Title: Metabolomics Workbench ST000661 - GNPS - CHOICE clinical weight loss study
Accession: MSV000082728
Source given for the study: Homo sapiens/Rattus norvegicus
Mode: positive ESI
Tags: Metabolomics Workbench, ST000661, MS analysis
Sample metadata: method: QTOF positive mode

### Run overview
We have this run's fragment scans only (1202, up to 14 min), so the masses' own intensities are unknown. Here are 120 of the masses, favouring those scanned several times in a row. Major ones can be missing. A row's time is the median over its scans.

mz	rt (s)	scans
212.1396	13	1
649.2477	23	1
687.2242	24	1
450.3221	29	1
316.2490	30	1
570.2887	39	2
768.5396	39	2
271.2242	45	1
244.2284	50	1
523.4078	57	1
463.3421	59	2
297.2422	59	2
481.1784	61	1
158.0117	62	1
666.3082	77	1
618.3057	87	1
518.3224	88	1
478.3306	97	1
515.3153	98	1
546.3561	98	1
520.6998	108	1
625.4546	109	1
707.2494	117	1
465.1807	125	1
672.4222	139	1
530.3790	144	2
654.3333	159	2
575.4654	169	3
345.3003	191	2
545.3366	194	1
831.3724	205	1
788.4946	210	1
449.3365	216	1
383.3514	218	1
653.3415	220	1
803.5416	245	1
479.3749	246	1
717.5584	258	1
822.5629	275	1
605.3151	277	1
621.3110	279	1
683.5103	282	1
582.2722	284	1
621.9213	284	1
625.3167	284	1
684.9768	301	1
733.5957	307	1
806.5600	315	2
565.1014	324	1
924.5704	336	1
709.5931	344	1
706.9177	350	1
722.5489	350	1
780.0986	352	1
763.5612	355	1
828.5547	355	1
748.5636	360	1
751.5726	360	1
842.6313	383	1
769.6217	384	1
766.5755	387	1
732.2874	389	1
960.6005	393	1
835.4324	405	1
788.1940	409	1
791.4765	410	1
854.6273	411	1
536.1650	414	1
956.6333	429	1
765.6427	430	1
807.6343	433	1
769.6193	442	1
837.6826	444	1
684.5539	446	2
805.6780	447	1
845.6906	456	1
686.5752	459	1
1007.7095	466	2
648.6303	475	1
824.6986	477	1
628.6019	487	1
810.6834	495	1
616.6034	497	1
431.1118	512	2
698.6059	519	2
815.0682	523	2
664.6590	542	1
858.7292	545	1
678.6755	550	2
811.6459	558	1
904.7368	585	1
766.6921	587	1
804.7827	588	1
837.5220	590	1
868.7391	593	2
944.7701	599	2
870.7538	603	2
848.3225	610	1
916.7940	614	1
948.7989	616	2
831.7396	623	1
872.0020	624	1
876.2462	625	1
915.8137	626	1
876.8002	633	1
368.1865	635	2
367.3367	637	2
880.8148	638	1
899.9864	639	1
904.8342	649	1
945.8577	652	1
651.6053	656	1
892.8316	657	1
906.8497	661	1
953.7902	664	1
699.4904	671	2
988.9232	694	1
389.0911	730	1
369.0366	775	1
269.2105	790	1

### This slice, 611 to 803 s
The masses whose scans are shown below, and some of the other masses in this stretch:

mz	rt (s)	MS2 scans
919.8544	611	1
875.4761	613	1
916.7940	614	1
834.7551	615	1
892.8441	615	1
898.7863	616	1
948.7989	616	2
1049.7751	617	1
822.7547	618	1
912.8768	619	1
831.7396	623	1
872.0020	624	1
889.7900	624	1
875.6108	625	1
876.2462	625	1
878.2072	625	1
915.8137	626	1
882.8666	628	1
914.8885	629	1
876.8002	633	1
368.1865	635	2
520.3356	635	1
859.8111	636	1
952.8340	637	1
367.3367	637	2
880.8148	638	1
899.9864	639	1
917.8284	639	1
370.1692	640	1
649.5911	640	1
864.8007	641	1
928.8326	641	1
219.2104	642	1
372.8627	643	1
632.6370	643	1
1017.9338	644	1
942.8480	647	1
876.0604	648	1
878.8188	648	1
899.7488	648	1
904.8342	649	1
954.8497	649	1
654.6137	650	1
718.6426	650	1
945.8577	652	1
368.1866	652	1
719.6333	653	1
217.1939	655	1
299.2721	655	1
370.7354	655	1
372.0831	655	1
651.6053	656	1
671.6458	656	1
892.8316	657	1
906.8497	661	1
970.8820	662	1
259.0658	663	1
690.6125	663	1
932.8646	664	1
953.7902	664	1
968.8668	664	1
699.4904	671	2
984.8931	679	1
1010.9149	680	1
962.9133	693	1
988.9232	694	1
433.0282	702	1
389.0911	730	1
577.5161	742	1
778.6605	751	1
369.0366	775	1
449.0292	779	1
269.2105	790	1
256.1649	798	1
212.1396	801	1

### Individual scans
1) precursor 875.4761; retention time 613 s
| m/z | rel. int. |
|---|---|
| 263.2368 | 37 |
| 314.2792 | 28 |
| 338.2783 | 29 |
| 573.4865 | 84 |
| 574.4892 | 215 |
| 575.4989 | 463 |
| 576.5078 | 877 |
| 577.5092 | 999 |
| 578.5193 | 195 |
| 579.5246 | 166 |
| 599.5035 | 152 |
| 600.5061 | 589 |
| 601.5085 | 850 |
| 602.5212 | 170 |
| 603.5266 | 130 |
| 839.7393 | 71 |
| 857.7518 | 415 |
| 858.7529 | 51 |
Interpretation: Ion formula probably C45H72NaO15+. This spectrum alone may not be enough to confirm it.

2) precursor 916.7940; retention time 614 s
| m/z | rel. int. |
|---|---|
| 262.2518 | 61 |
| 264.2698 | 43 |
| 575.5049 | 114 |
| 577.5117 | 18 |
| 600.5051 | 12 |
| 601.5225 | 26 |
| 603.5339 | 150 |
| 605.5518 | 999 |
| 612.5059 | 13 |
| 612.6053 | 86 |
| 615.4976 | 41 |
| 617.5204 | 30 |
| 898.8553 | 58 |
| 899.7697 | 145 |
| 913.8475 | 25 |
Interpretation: Ion formula probably C57H106NO7+.
Peak formulas, by exact mass:
- m/z 262.2518 C18H32N+
- m/z 264.2698 C18H34N+
- m/z 575.5049 C37H67O4+
- m/z 603.5339 C39H71O4+
- m/z 605.5518 C39H73O4+
- m/z 615.4976 C39H67O5+
- m/z 899.7697 C57H103O7+ loss of NH3

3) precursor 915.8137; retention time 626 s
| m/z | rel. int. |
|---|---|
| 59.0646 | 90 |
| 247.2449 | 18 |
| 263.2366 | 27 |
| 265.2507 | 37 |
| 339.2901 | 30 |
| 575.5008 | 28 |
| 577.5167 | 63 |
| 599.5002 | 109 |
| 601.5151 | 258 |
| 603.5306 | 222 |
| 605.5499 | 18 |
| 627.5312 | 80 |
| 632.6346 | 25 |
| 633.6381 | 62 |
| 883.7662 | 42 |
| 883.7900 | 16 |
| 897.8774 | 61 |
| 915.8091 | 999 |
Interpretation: Ion formula probably C57H107N2O6+. Another ion of the same compound would help confirm this.
Peak formulas, by exact mass:
- m/z 263.2366 C18H31O+
- m/z 339.2901 C21H39O3+
- m/z 599.5002 C34H67N2O6+
- m/z 601.5151 C34H69N2O6+
- m/z 603.5306 C34H71N2O6+
- m/z 627.5312 C36H71N2O6+
- m/z 632.6346 C42H82NO2+
- m/z 633.6381 C46H81+
- m/z 883.7662 C56H101NO6+•
- m/z 883.7900 C56H103N2O5+ loss of CH4O
- m/z 915.8091 C57H107N2O6+ (precursor)

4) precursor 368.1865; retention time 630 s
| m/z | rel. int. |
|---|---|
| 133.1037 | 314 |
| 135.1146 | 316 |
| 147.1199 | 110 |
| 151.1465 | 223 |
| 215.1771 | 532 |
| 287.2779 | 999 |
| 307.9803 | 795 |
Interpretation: Ion formula probably C22H26NO4+. This scan alone may not settle the call. Some main peaks are unassigned, so the spectrum may be mixed.

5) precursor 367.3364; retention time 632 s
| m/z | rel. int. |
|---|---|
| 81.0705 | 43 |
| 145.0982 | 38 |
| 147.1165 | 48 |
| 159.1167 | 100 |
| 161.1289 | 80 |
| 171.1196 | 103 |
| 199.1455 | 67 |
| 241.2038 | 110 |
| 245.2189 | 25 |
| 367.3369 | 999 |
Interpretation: Ion formula probably C27H43+.

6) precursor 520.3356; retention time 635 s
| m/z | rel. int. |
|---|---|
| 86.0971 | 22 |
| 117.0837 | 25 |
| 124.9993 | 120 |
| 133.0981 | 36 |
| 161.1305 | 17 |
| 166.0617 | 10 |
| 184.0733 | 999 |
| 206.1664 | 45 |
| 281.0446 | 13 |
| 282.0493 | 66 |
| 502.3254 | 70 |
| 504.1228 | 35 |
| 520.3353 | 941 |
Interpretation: Ranked ion formulas (unconfirmed): C24H52NNaO7P+, score 0.27.

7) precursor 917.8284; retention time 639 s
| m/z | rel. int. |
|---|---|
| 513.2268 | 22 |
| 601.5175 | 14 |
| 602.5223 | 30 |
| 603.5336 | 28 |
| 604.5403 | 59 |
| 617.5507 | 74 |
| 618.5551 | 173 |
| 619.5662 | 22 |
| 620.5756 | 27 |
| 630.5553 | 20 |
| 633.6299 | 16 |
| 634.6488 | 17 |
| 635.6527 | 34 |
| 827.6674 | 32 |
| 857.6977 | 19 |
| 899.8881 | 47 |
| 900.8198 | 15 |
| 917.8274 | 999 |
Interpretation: Ion formula probably C57H109N2O6+. Another ion of the same compound would help confirm this.
Peak formulas, by exact mass:
- m/z 633.6299 C41H81N2O2+
- m/z 634.6488 C42H84NO2+
- m/z 635.6527 C46H83+
- m/z 917.8274 C57H109N2O6+ (precursor)

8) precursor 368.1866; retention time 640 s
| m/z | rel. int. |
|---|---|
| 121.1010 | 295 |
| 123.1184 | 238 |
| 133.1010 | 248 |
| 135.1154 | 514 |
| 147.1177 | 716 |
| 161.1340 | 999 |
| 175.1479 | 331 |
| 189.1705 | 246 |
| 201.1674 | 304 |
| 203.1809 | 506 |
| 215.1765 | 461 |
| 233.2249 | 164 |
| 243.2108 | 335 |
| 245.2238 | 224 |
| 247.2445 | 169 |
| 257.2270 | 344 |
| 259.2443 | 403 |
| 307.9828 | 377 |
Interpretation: Ion formula probably C22H26NO4+. This scan alone may not settle the call.

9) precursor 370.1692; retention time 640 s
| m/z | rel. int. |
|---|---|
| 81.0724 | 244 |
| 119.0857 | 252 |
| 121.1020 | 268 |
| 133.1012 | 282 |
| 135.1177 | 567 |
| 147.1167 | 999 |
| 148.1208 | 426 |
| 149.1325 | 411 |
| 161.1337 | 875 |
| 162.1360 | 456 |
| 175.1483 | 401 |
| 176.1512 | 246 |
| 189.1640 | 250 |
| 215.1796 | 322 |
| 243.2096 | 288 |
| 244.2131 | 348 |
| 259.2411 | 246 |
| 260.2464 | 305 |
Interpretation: Small ions: 161.1337 C12H17+, 149.1325 C11H17+, 147.1167 C11H15+, 135.1177 C10H15+, 133.1012 C10H13+, 121.1020 C9H13+, 119.0857 C9H11+.

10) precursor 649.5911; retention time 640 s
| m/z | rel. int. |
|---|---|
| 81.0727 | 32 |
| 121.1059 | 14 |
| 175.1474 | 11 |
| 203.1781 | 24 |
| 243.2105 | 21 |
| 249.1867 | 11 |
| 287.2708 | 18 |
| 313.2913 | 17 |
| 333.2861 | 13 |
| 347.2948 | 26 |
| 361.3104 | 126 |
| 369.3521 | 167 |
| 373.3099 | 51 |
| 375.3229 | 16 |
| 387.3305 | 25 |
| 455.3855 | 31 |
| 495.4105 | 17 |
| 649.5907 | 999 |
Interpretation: Tentatively the lipid CE 18:2 (C45H76O2, [M+H]+).
Peak formulas, by exact mass:
- m/z 175.1474 C13H19+
- m/z 243.2105 C18H27+
- m/z 249.1867 C16H25O2+
- m/z 313.2913 C23H37+
- m/z 347.2948 C23H39O2+
- m/z 361.3104 C24H41O2+
- m/z 369.3521 C27H45+
- m/z 373.3099 C25H41O2+
- m/z 649.5907 C45H77O2+ (precursor)

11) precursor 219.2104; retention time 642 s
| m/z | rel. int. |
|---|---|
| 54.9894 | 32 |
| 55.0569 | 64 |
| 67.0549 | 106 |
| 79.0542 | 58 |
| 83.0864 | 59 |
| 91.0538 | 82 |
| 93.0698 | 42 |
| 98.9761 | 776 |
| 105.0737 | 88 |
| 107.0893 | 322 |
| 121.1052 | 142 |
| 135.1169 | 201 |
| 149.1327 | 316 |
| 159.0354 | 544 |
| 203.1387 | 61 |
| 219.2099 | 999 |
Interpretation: Ion formula probably C16H27+. This scan alone may not settle the call.

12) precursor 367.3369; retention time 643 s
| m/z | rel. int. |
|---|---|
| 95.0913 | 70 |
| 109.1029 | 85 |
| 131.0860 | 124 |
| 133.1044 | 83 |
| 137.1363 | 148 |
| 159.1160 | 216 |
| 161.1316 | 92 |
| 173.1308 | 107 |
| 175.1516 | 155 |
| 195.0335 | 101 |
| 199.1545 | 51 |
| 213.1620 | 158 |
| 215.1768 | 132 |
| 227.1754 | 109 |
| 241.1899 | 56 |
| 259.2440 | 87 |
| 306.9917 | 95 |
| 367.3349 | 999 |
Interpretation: Ion formula C27H43+; adduct and structure open.

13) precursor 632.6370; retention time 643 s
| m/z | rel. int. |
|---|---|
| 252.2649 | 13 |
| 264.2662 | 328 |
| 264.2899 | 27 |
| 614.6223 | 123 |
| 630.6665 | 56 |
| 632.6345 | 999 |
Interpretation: Ion formula probably C42H82NO2+.

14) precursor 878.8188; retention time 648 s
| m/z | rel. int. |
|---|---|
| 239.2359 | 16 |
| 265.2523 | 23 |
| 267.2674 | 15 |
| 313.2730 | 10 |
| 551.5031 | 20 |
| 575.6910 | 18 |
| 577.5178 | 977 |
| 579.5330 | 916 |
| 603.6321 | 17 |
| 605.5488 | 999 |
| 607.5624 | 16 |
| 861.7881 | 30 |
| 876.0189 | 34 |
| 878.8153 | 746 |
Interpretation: Level 3: TG 52:1 | C55H104O6 | [M+NH4]+.
Peak formulas, by exact mass:
- m/z 577.5178 C37H69O4+
- m/z 579.5330 C37H71O4+
- m/z 605.5488 C39H73O4+
- m/z 878.8153 C55H108NO6+ (precursor)

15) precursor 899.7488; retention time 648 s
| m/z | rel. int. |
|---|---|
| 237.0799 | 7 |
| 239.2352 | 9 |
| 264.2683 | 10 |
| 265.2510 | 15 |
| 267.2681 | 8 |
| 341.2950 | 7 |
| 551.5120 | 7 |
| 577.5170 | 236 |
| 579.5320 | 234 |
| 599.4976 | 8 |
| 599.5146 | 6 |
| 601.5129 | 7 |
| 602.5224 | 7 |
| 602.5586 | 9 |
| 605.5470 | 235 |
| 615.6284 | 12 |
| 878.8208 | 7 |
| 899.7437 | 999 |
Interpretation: Appears at about the same time as scan 14, and together they fit one molecule, C55H104O6, as [M+NH4]+ there and [M+K]+ here. That would make the ion C55H104KO6+.
Peak formulas, by exact mass:
- m/z 577.5170 C37H69O4+
- m/z 605.5470 C41H74K+
- m/z 899.7437 C55H104KO6+ (precursor)

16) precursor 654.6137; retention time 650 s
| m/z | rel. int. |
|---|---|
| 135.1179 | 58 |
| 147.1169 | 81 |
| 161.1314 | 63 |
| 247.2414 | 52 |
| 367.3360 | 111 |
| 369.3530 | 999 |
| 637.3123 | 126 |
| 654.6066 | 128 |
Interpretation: Small ions: 147.1169 C11H15+, 135.1179 C10H15+.

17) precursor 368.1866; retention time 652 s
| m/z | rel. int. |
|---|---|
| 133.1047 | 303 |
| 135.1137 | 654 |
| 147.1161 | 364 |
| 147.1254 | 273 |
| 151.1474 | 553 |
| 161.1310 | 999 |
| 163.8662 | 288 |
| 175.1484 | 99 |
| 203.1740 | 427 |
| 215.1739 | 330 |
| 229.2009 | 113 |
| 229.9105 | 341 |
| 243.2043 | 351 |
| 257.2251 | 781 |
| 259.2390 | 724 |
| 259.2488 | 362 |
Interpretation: Ion formula probably C22H26NO4+. This scan alone may not settle the call. Some main peaks are unassigned, so the spectrum may be mixed.

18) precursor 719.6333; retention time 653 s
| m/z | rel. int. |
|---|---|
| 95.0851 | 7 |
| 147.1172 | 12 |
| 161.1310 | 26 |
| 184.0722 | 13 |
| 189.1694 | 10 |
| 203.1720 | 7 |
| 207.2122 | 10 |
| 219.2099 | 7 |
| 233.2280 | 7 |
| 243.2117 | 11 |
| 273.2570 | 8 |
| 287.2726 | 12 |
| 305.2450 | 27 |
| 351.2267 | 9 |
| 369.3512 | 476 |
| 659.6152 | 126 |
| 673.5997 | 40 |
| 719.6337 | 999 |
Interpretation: Tentatively CCCCCc1oc(CCCCCCCCCCC(=O)OC2CCC3(C)C(=CCC4C3CCC3(C)C(C(C)CCCC(C)C)CCC43)C2)c(C)c1C or a related isomer (C49H82O3, [M+H]+). This scan alone may not settle the call.
Peak formulas, by exact mass:
- m/z 369.3512 C27H45+
- m/z 659.6152 C47H79O+ loss of C2H4O2
- m/z 719.6337 C49H83O3+ (precursor)
Candidates for C49H82O3 [M+H]+, with the chance of each:
- CCCCCc1oc(CCCCCCCCCCC(=O)OC2CCC3(C)C(=CCC4C3CCC3(C)C(C(C)CCCC(C)C)CCC43)C2)c(C)c1C, p=15%
- CCCc1oc(CCCCCCCCCCCCC(=O)OC2CCC3(C)C(=CCC4C3CCC3(C)C(C(C)CCCC(C)C)CCC43)C2)c(C)c1C, p=11%
- something else, p=74%

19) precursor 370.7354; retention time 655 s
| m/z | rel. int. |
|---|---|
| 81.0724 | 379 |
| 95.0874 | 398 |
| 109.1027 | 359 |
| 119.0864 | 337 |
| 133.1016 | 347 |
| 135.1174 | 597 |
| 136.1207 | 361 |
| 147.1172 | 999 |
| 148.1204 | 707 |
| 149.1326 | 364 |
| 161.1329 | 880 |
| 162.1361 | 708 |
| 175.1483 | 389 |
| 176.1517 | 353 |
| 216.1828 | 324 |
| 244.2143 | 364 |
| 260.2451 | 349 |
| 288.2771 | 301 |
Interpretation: Small ions: 161.1329 C12H17+, 149.1326 C11H17+, 147.1172 C11H15+, 135.1174 C10H15+, 133.1016 C10H13+, 119.0864 C9H11+.

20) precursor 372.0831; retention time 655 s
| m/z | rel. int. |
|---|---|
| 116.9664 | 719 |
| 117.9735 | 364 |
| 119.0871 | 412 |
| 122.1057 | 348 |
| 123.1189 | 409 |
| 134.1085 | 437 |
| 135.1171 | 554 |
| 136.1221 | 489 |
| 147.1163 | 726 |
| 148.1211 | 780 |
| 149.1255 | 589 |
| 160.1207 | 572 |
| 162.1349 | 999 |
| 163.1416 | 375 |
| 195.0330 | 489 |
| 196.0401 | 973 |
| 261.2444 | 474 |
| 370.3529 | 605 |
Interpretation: Small ions: 147.1163 C11H15+, 135.1171 C10H15+.

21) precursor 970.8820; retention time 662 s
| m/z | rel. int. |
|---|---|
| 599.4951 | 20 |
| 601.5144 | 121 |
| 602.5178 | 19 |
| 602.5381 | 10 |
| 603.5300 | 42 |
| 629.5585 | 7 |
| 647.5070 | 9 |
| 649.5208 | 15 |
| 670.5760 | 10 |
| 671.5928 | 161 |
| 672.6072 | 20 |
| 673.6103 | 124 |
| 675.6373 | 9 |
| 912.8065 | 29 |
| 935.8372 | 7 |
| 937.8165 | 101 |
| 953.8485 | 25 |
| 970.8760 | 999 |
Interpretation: Ion formula C62H116NO6+; adduct and structure open. This scan alone may not settle the call.

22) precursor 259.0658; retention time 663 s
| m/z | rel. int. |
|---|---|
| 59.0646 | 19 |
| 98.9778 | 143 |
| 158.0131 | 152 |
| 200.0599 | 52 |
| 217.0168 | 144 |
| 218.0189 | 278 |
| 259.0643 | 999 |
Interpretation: Probably not a sample metabolite as such: iron adduct ion, FeC13H17NO+.

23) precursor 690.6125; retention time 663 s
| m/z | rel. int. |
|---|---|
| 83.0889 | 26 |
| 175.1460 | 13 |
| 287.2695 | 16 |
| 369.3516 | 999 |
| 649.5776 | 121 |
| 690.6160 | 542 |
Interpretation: Tentatively the lipid CE 20:4 (C47H76O2, [M+NH4]+).
Peak formulas, by exact mass:
- m/z 369.3516 C27H45+
- m/z 649.5776 C44H75NO2+•
- m/z 690.6160 C47H80NO2+ (precursor)

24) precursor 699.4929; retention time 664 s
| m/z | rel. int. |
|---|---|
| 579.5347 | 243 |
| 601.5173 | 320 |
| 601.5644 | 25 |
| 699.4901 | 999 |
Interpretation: C37H73NaO8P+; most likely C37H73O8P as [M+Na]+. No structure assigned.
Peak formulas, by exact mass:
- m/z 579.5347 C35H72NaO4+ loss of C2HO4P
- m/z 601.5173 C37H70NaO4+ loss of H3PO4
- m/z 699.4901 C37H73NaO8P+ (precursor)

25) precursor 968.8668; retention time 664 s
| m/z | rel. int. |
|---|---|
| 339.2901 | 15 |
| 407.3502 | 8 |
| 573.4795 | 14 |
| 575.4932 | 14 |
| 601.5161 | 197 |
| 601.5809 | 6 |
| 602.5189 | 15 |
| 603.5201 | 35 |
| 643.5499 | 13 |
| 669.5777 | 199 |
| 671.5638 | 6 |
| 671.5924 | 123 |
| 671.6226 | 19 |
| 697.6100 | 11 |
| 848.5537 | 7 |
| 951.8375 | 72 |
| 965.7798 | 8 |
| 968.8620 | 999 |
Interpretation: Ion formula probably C60H115NNaO6+. Another ion of the same compound would help confirm this.
Peak formulas, by exact mass:
- m/z 339.2901 C21H39O3+
- m/z 601.5161 C37H70NaO4+
- m/z 669.5777 C42H78NaO4+
- m/z 671.5924 C42H80NaO4+
- m/z 697.6100 C44H82NaO4+
- m/z 951.8375 C60H112NaO6+ loss of NH3
- m/z 968.8620 C60H115NNaO6+ (precursor)

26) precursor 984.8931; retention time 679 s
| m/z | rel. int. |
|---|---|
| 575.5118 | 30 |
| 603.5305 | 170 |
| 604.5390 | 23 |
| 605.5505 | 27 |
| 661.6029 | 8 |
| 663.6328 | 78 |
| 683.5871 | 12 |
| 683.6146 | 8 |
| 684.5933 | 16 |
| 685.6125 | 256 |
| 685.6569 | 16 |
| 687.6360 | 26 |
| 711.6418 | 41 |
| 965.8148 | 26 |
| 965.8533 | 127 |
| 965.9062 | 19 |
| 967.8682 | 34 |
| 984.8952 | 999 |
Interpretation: Ion formula probably C63H118NO6+.
Peak formulas, by exact mass:
- m/z 605.5505 C39H73O4+
- m/z 684.5933 C44H78NO4+
- m/z 685.6125 C45H81O4+
- m/z 967.8682 C63H115O6+ loss of NH3
- m/z 984.8952 C63H118NO6+ (precursor)

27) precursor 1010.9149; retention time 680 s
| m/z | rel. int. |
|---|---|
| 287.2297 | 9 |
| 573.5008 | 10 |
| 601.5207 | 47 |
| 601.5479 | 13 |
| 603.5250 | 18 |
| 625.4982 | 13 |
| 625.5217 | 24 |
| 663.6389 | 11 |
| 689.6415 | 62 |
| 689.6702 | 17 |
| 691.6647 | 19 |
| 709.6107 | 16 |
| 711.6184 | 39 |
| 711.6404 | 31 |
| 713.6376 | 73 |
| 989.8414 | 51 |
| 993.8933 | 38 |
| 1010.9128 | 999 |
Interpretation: Ion formula probably C65H120NO6+.
Peak formulas, by exact mass:
- m/z 601.5207 C39H69O4+
- m/z 603.5250 C38H69NO4+•
- m/z 625.5217 C41H69O4+
- m/z 689.6415 C45H85O4+
- m/z 709.6107 C47H81O4+
- m/z 711.6184 C46H81NO4+•
- m/z 1010.9128 C65H120NO6+ (precursor)

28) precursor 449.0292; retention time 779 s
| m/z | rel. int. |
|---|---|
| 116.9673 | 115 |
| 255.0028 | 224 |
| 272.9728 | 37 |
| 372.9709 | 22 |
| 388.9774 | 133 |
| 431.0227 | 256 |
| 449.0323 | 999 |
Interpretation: Likely inorganic or metal-containing ion.

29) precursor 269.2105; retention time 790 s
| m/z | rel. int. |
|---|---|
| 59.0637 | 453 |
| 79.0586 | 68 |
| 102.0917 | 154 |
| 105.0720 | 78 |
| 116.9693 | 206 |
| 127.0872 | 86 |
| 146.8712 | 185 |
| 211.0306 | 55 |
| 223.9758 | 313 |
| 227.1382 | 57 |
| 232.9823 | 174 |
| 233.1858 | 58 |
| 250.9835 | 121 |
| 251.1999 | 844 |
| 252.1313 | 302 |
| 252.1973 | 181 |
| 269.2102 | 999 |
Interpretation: Ion formula probably C16H29O3+. This scan alone may not settle the call.

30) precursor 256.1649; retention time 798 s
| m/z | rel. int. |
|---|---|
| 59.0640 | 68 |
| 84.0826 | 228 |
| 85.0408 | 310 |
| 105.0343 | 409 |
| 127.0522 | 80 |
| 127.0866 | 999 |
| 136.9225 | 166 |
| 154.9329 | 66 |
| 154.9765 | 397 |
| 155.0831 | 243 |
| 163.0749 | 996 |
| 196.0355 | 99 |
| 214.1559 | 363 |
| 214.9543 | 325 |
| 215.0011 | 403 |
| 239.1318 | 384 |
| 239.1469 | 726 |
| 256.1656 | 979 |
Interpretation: Ion formula probably C12H22N3O3+. This scan alone may not settle the call.

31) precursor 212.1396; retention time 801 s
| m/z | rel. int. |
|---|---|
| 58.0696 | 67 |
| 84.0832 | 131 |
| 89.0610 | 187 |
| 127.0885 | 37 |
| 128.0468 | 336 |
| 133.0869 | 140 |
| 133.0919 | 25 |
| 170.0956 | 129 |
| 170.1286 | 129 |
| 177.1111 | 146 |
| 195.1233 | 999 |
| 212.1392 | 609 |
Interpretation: Mass differences fit C2H2O to 170.1286. Small ions: 170.1286 C8H16N3O+, 133.0869 C6H13O3+.

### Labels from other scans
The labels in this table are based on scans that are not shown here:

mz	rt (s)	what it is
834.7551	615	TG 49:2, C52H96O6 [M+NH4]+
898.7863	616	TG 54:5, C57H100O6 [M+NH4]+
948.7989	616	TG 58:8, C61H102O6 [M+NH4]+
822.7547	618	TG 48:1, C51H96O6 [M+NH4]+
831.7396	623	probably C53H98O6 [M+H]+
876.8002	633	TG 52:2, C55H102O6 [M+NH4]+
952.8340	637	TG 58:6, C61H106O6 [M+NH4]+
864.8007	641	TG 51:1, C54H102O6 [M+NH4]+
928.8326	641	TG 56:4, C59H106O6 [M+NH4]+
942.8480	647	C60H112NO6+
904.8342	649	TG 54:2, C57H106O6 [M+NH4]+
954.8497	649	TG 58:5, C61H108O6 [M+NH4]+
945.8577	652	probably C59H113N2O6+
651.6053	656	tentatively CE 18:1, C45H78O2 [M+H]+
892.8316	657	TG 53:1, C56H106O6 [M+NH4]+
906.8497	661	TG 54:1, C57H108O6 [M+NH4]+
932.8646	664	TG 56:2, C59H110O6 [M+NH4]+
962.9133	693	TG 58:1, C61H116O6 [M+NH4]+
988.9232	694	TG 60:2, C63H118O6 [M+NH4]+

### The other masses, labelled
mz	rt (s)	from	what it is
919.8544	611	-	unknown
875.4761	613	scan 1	tentatively C45H72NaO15+
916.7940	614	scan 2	tentatively C57H106NO7+
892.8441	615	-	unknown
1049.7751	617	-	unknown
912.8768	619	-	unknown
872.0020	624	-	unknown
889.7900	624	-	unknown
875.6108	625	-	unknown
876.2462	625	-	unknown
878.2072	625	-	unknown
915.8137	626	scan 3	tentatively C57H107N2O6+
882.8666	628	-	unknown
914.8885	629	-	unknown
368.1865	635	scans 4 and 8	tentatively C22H26NO4+ (the spectrum may be mixed)
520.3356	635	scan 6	unknown
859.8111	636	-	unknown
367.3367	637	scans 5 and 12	tentatively C27H43+
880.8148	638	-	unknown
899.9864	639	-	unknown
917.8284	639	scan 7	tentatively C57H109N2O6+
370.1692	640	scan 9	unknown
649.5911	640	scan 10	tentatively CE 18:2, C45H76O2 [M+H]+
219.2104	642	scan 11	tentatively C16H27+
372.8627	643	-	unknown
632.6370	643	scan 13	tentatively C42H82NO2+
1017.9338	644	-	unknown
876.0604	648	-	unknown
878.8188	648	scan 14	TG 52:1, C55H104O6 [M+NH4]+
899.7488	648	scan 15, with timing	probably [M+K]+ of the molecule that gives 878.8188 (TG 52:1)
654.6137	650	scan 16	unknown
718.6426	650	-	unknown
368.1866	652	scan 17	tentatively C22H26NO4+ (the spectrum may be mixed)
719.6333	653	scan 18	tentatively CCCCCc1oc(CCCCCCCCCCC(=O)OC2CCC3(C)C(=CCC4C3CCC3(C)C(C(C)CCCC(C)C)CCC43)C2)c(C)c1C or an isomer, C49H82O3 [M+H]+
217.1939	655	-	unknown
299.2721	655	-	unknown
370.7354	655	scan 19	unknown
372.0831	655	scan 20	unknown
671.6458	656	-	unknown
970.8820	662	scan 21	probably C62H116NO6+
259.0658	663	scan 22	probably an iron adduct ion
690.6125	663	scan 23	tentatively CE 20:4, C47H76O2 [M+NH4]+
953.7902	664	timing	probably [M+K]+ of the molecule that gives 932.8646 (TG 56:2)
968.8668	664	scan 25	tentatively C60H115NNaO6+
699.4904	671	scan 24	probably C37H73O8P [M+Na]+
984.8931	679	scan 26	tentatively C63H118NO6+
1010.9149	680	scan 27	tentatively C65H120NO6+
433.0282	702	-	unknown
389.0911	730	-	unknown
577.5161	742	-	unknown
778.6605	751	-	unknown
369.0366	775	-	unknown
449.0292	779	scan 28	probably an inorganic or metal-containing ion
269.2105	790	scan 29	tentatively C16H29O3+
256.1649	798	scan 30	tentatively C12H22N3O3+
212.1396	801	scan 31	unknown

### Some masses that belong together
- At 648 s, 2 masses probably come from one molecule, TG 52:1 (C55H104O6): 878.8188 [M+NH4]+ and 899.7488 [M+K]+.
- At 664 s, 2 masses probably come from one molecule, TG 56:2 (C59H110O6): 932.8646 [M+NH4]+ and 953.7902 [M+K]+.